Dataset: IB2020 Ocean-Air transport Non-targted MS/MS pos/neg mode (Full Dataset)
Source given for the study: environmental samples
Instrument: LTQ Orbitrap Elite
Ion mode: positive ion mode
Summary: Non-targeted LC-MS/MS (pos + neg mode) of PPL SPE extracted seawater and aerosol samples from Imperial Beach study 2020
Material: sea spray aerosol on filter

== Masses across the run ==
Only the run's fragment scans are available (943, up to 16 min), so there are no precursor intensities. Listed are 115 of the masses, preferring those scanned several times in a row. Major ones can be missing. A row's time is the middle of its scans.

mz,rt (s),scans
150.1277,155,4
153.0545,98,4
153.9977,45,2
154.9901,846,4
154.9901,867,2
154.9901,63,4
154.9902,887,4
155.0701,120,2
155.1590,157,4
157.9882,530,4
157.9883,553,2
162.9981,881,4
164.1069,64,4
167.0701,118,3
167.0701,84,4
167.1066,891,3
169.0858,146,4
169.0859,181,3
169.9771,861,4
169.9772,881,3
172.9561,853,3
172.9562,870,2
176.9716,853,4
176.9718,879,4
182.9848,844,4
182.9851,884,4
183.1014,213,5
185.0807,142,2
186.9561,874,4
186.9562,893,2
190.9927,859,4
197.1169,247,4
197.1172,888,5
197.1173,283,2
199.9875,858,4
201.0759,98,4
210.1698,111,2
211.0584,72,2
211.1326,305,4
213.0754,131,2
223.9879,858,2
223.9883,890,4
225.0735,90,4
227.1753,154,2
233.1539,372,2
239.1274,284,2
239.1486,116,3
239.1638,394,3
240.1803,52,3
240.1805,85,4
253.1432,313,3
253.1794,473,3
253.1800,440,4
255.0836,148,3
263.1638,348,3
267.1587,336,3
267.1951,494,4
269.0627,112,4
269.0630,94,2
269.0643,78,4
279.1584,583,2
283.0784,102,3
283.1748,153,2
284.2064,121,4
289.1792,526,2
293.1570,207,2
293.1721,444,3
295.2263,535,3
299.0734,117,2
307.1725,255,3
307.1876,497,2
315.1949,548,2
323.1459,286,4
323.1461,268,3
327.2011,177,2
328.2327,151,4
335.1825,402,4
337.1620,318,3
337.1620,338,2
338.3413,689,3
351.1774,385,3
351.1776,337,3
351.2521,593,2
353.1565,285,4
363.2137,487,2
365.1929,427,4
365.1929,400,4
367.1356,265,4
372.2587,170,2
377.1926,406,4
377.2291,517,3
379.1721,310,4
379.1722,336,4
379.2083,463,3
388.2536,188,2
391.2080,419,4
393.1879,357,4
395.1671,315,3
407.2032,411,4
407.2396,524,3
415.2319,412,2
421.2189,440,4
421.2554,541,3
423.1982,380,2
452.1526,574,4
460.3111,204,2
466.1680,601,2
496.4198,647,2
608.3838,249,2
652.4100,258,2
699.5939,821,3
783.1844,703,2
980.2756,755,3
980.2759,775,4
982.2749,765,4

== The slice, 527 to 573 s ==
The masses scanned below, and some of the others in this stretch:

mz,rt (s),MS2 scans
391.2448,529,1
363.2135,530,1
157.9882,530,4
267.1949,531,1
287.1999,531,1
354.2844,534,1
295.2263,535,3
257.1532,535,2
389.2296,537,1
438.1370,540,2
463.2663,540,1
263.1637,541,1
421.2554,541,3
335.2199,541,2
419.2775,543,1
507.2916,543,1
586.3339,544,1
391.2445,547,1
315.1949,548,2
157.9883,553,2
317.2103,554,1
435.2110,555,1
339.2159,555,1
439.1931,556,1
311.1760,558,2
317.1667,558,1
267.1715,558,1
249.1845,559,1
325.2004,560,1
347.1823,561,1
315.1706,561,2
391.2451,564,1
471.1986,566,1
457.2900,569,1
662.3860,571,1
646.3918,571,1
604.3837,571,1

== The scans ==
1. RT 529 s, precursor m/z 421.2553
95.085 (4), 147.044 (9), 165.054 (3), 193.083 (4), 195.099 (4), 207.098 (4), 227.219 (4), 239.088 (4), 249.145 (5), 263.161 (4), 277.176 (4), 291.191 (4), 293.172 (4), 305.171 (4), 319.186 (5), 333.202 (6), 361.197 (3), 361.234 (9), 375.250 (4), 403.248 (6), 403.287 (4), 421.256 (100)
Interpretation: Ion formula probably C22H38NaO6+. Estimated probability 0.84.
Peak assignments:
421.256 C22H38NaO6+ (precursor)
375.250 C21H36NaO4+ (CH2O2 lost)
361.234 C20H34NaO4+ (C2H4O2 lost)
361.197 C19H30NaO5+ (C3H8O lost)
333.202 C18H30NaO4+ (C4H8O2 lost)
305.171 C16H26NaO4+
277.176 C15H26NaO3+
263.161 C14H24NaO3+
249.145 C13H22NaO3+
239.088 C10H16NaO5+
207.098 C10H16NaO3+
195.099 C9H16NaO3+
193.083 C9H14NaO3+
165.054 C9H9O3+
147.044 C9H7O2+
95.085 C7H11+

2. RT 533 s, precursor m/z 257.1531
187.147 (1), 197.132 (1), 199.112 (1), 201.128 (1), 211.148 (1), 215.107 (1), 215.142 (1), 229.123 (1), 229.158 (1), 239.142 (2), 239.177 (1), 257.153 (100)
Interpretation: Composition C17H21O2+; not identified further. Estimated probability 0.99.
Peak assignments:
257.153 C17H21O2+ (precursor)
239.142 C17H19O+ (H2O lost)
229.158 C16H21O+ (CO lost)
215.142 C15H19O+ (C2H2O lost)
215.107 C14H15O2+ (C3H6 lost)
211.148 C16H19+ (CH2O2 lost)
201.128 C14H17O+ (C3H4O lost)
199.112 C14H15O+ (C3H6O lost)
197.132 C15H17+ (C2H4O2 lost)
187.147 C14H19+ (C3H2O2 lost)

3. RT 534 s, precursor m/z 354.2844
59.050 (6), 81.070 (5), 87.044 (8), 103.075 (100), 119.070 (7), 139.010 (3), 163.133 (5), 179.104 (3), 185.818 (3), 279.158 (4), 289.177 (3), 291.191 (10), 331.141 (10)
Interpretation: Ion formula probably C17H40NO6+. Estimated probability 0.66.
Ranked candidates for C17H36O6 [M+NH4]+:
18% CCCCOCCOCCOCOCCOCCOCCCC
4% CCCCCCOCCOCCOCCOCCOCCOC
78% something else
Peak assignments:
163.133 C8H19O3+
119.070 C5H11O3+
103.075 C5H11O2+
87.044 C4H7O2+
81.070 C6H9+
59.050 C3H7O+

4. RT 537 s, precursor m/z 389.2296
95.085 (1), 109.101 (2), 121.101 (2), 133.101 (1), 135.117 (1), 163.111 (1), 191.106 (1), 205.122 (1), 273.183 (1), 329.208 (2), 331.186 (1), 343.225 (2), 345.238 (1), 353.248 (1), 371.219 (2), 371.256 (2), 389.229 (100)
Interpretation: Ion formula probably C21H34NaO5+. Estimated probability 0.84.
Peak assignments:
389.229 C21H34NaO5+ (precursor)
371.219 C21H32NaO4+ (H2O lost)
331.186 C18H28NaO4+ (C3H6O lost)
329.208 C19H30NaO3+ (C2H4O2 lost)
273.183 C18H25O2+
205.122 C13H17O2+
191.106 C12H15O2+
163.111 C11H15O+
135.117 C10H15+
133.101 C10H13+
121.101 C9H13+
109.101 C8H13+
95.085 C7H11+

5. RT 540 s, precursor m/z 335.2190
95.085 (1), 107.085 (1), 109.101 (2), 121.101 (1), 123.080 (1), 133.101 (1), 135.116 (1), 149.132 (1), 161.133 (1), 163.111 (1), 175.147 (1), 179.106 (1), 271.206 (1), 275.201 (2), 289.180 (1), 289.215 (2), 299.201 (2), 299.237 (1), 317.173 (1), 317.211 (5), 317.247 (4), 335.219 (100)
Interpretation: Ion formula probably C18H32NaO4+. This scan alone may not settle the call. Estimated probability 0.78.
Peak assignments:
335.219 C18H32NaO4+ (precursor)
275.201 C18H27O2+
179.106 C11H15O2+
175.147 C13H19+
163.111 C11H15O+
161.133 C12H17+
149.132 C11H17+
135.116 C10H15+
133.101 C10H13+
123.080 C8H11O+
121.101 C9H13+
109.101 C8H13+
107.085 C8H11+
95.085 C7H11+

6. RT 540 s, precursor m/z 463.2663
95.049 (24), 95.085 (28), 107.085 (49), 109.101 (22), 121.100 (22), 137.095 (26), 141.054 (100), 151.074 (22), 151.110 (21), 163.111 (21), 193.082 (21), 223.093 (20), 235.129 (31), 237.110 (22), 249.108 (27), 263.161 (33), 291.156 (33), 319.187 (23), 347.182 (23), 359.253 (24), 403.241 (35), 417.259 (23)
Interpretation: Fragments with one fitting formula: 141.054 C7H9O3+, 137.095 C9H13O+, 109.101 C8H13+, 107.085 C8H11+, 95.085 C7H11+, 95.049 C6H7O+. No confident formula. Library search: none.

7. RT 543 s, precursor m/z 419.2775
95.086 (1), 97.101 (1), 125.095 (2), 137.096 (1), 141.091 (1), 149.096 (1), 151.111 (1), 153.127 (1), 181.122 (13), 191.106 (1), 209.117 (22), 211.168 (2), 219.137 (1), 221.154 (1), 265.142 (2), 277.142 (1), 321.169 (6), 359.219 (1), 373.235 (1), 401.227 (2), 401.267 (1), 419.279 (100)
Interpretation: Likely smenopyrone, CCc1oc(C(C)C(O)C(C)C2=C(C)C(=O)C(C)C(C(C)CC)O2)c(C)c(=O)c1C or a close isomer (C25H38O5, [M+H]+). Estimated probability 0.75. Likely class: Prenol lipids.
Ranked candidates for C25H38O5 [M+H]+:
38% smenopyrone, CCc1oc(C(C)C(O)C(C)C2=C(C)C(=O)C(C)C(C(C)CC)O2)c(C)c(=O)c1C
62% something else
Peak assignments:
419.279 C25H39O5+ (precursor)
401.267 C25H37O4+ (H2O lost)
321.169 C18H25O5+ (C7H14 lost)
277.142 C16H21O4+
211.168 C13H23O2+
209.117 C12H17O3+
191.106 C12H15O2+
181.122 C11H17O2+
153.127 C10H17O+
151.111 C10H15O+
149.096 C10H13O+
141.091 C8H13O2+
137.096 C9H13O+
125.095 C8H13O+
97.101 C7H13+
95.086 C7H11+

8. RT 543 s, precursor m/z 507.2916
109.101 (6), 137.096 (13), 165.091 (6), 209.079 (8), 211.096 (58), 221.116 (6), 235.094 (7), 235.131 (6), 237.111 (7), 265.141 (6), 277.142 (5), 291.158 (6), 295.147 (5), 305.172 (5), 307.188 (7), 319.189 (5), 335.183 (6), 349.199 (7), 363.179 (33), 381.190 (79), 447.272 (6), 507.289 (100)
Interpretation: Ion formula probably C26H44NaO8+. This scan alone may not settle the call. Estimated probability 0.84.
Peak assignments:
507.289 C26H44NaO8+ (precursor)
447.272 C26H39O6+
381.190 C20H29O7+
349.199 C20H29O5+
319.189 C19H27O4+
305.172 C16H26NaO4+
291.158 C17H23O4+
277.142 C16H21O4+
265.141 C13H22NaO4+
237.111 C13H17O4+
235.094 C11H16NaO4+
221.116 C13H17O3+
211.096 C11H15O4+
209.079 C9H14NaO4+
165.091 C10H13O2+
137.096 C9H13O+
109.101 C8H13+

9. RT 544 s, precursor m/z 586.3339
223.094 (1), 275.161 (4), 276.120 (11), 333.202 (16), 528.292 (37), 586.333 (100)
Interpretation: Ion formula probably C31H49NNaO8+. Estimated probability 0.68.
Peak assignments:
586.333 C31H49NNaO8+ (precursor)
528.292 C28H43NNaO7+ (C3H6O lost)
333.202 C18H30NaO4+
276.120 C13H19NNaO4+
275.161 C15H24NaO3+

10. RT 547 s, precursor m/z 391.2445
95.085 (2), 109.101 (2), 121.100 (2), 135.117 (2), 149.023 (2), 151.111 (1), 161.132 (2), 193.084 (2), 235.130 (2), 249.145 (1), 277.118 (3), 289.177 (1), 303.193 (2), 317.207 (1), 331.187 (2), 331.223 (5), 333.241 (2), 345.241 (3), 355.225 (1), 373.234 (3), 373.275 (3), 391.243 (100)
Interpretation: Ion formula probably C21H36NaO5+. Estimated probability 0.87.
Ranked candidates for C21H36O5 [M+Na]+:
10% Beta-Cortol, CC12CCC(O)CC1CCC1C2C(O)CC2(C)C1CCC2(O)C(O)CO
90% something else
Peak assignments:
391.243 C21H36NaO5+ (precursor)
373.234 C21H34NaO4+ (H2O lost)
333.241 C21H33O3+
331.223 C19H32NaO3+ (C2H4O2 lost)
331.187 C18H28NaO4+ (C3H8O lost)
317.207 C18H30NaO3+ (C3H6O2 lost)
303.193 C17H28NaO3+ (C4H8O2 lost)
289.177 C16H26NaO3+
249.145 C13H22NaO3+
235.130 C12H20NaO3+
161.132 C12H17+
151.111 C10H15O+
149.023 C8H5O3+
135.117 C10H15+
121.100 C9H13+
109.101 C8H13+
95.085 C7H11+

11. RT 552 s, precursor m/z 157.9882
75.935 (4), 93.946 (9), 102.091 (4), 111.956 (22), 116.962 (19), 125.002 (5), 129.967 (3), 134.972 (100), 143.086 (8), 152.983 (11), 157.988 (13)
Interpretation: Likely inorganic or metal-containing ion. Estimated probability 0.80.

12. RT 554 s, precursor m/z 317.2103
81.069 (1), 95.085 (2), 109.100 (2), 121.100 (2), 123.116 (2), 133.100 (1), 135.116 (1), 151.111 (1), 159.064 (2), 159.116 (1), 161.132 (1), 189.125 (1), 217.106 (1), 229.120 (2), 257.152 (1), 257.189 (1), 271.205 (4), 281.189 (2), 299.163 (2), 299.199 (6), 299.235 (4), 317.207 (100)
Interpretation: Neutral losses: H2O to 299.199, 2 H2O to 281.189, CH2O2 to 271.205, C2H4O2 to 257.189. Fragments with one fitting formula: 161.132 C12H17+, 121.100 C9H13+, 81.069 C6H9+. No confident formula. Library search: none.

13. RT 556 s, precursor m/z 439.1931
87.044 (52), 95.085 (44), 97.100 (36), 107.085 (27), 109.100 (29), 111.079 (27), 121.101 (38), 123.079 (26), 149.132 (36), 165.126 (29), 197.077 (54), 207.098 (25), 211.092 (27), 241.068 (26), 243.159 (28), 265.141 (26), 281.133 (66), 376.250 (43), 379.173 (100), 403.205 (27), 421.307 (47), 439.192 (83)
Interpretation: Likely formula C20H32O9 ([M+Na]+, ion C20H32NaO9+). This scan alone may not settle the call. Estimated probability 0.81.
Peak assignments:
439.192 C20H32NaO9+ (precursor)
379.173 C18H28NaO7+ (C2H4O2 lost)
265.141 C13H22NaO4+
243.159 C13H23O4+
241.068 C9H14NaO6+
207.098 C10H16NaO3+
197.077 C8H14NaO4+
165.126 C11H17O+
149.132 C11H17+
121.101 C9H13+
111.079 C7H11O+
109.100 C8H13+
107.085 C8H11+
97.100 C7H13+
95.085 C7H11+
87.044 C4H7O2+

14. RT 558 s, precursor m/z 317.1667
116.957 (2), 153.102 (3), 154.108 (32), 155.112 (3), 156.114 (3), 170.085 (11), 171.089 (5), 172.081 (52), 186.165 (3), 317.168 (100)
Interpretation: Fragments with one fitting formula: 154.108 C6H12N5+, 153.102 C8H13N2O+. No confident formula. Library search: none.

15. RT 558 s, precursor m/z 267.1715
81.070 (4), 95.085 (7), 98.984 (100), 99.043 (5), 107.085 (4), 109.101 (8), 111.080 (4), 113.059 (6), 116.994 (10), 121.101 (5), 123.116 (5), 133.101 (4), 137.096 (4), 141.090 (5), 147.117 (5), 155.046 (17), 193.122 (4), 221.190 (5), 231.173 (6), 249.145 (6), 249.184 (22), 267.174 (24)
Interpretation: Ion formula probably C12H28O4P+. Estimated probability 0.56.
Peak assignments:
267.174 C12H28O4P+ (precursor)
155.046 C4H12O4P+
147.117 C11H15+
123.116 C9H15+
121.101 C9H13+
111.080 C7H11O+
109.101 C8H13+
98.984 H4O4P+
95.085 C7H11+

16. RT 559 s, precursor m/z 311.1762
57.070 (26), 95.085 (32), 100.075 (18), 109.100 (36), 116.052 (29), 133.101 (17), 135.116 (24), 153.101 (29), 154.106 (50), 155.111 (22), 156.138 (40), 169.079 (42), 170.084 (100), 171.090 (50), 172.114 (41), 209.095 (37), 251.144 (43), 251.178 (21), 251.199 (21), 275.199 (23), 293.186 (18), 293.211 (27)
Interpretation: Neutral losses: HCl to 275.199. Fragments with one fitting formula: 156.138 C9H18NO+, 133.101 C10H13+, 57.070 C4H9+. No confident formula. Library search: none.

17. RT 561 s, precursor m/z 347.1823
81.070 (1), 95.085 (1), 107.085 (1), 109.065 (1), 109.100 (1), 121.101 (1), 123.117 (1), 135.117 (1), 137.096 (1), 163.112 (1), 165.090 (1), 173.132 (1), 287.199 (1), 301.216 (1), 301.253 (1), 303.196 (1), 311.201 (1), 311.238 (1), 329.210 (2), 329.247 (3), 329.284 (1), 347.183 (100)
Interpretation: Ion formula probably C18H28NaO5+. This scan alone may not settle the call. Estimated probability 0.69.
Ranked candidates for C18H28O5 [M+Na]+:
22% Hymeglusin, CC(=CC(=O)O)C=C(C)CC(C)CCCCC1OC(=O)C1CO
78% something else
Peak assignments:
347.183 C18H28NaO5+ (precursor)
173.132 C13H17+
165.090 C10H13O2+
163.112 C11H15O+
137.096 C9H13O+
135.117 C10H15+
123.117 C9H15+
121.101 C9H13+
109.100 C8H13+
109.065 C7H9O+
107.085 C8H11+
95.085 C7H11+
81.070 C6H9+

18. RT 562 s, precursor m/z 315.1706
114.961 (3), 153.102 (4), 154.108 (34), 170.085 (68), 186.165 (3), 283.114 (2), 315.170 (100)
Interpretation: Fragments with one fitting formula: 154.108 C6H12N5+, 153.102 C8H13N2O+. No confident formula. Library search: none.

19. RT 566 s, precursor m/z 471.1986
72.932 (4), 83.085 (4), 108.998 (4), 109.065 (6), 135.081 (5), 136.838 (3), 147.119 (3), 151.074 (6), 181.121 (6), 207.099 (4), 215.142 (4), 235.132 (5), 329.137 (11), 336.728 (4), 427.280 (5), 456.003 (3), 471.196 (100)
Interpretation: Ion formula probably C24H32NaO8+. This ion alone may not settle the call. Estimated probability 0.79.
Peak assignments:
471.196 C24H32NaO8+ (precursor)
329.137 C19H21O5+
235.132 C14H19O3+
215.142 C15H19O+
207.099 C10H16NaO3+
181.121 C11H17O2+
151.074 C9H11O2+
135.081 C9H11O+
109.065 C7H9O+
83.085 C6H11+

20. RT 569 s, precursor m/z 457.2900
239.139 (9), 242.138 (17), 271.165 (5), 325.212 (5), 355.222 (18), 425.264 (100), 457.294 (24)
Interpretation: Ion formula probably C23H41N2O7+. Estimated probability 0.64.
Peak assignments:
457.294 C23H41N2O7+ (precursor)
425.264 C22H37N2O6+ (CH4O lost)
355.222 C18H31N2O5+
325.212 C17H29N2O4+
271.165 C13H23N2O4+
242.138 C12H20NO4+
239.139 C12H19N2O3+

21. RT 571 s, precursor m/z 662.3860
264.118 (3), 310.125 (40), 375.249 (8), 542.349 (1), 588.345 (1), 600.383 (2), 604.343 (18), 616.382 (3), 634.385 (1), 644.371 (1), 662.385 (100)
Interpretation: Likely formula C34H57NO10 ([M+Na]+, ion C34H57NNaO10+). Estimated probability 0.75.
Peak assignments:
662.385 C34H57NNaO10+ (precursor)
616.382 C33H55NNaO8+ (CH2O2 lost)
604.343 C31H51NNaO9+ (C3H6O lost)
375.249 C21H36NaO4+
310.125 C13H21NNaO6+

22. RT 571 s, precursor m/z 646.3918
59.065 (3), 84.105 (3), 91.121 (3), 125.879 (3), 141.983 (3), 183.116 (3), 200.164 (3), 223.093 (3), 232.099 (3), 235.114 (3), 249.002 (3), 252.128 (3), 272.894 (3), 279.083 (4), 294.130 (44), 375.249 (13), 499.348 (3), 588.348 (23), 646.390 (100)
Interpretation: Ion formula probably C34H57NNaO9+. This ion alone may not settle the call. Estimated probability 0.58.
Peak assignments:
646.390 C34H57NNaO9+ (precursor)
588.348 C31H51NNaO8+ (C3H6O lost)
375.249 C21H36NaO4+
294.130 C13H21NNaO5+
279.083 C12H16NaO6+
223.093 C10H16NaO4+
200.164 C11H22NO2+
183.116 C14H15+

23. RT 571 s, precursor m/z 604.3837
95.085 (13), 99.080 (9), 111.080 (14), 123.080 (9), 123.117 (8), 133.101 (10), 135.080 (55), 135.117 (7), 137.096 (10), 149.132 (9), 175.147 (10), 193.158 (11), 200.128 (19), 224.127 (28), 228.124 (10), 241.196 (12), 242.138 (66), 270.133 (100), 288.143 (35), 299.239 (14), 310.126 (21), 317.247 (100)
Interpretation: Fragments with one fitting formula: 149.132 C11H17+, 137.096 C9H13O+, 135.080 C9H11O+, 133.101 C10H13+, 123.117 C9H15+, 123.080 C8H11O+, 111.080 C7H11O+, 99.080 C6H11O+, 95.085 C7H11+. No confident formula. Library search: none.

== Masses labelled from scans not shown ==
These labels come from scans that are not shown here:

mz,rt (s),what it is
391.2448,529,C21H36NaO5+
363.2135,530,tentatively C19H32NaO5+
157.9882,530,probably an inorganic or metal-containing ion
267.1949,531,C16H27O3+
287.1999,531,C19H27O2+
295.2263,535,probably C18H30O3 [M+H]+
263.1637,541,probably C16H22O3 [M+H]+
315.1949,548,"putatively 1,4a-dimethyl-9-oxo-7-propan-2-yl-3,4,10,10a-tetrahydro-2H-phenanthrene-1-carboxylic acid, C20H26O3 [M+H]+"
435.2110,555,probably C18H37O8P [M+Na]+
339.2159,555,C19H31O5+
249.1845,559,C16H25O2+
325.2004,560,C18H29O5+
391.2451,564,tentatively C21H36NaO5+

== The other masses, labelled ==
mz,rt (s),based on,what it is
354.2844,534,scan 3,tentatively C17H40NO6+
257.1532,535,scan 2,C17H21O2+
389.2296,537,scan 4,tentatively C21H34NaO5+
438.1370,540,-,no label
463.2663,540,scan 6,no label
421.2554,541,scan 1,tentatively C22H38NaO6+
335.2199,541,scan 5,tentatively C18H32NaO4+
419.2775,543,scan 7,"likely smenopyrone or an isomer, C25H38O5 [M+H]+"
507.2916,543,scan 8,tentatively C26H44NaO8+
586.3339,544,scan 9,tentatively C31H49NNaO8+
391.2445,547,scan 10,tentatively C21H36NaO5+
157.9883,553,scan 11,probably an inorganic or metal-containing ion
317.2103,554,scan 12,no label
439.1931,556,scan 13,probably C20H32O9 [M+Na]+
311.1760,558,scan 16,no label
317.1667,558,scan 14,no label
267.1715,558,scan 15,tentatively C12H28O4P+
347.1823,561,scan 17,tentatively C18H28NaO5+
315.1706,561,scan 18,no label
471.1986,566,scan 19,tentatively C24H32NaO8+
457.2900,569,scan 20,tentatively C23H41N2O7+
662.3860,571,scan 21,probably C34H57NO10 [M+Na]+
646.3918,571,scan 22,tentatively C34H57NNaO9+
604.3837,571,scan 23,no label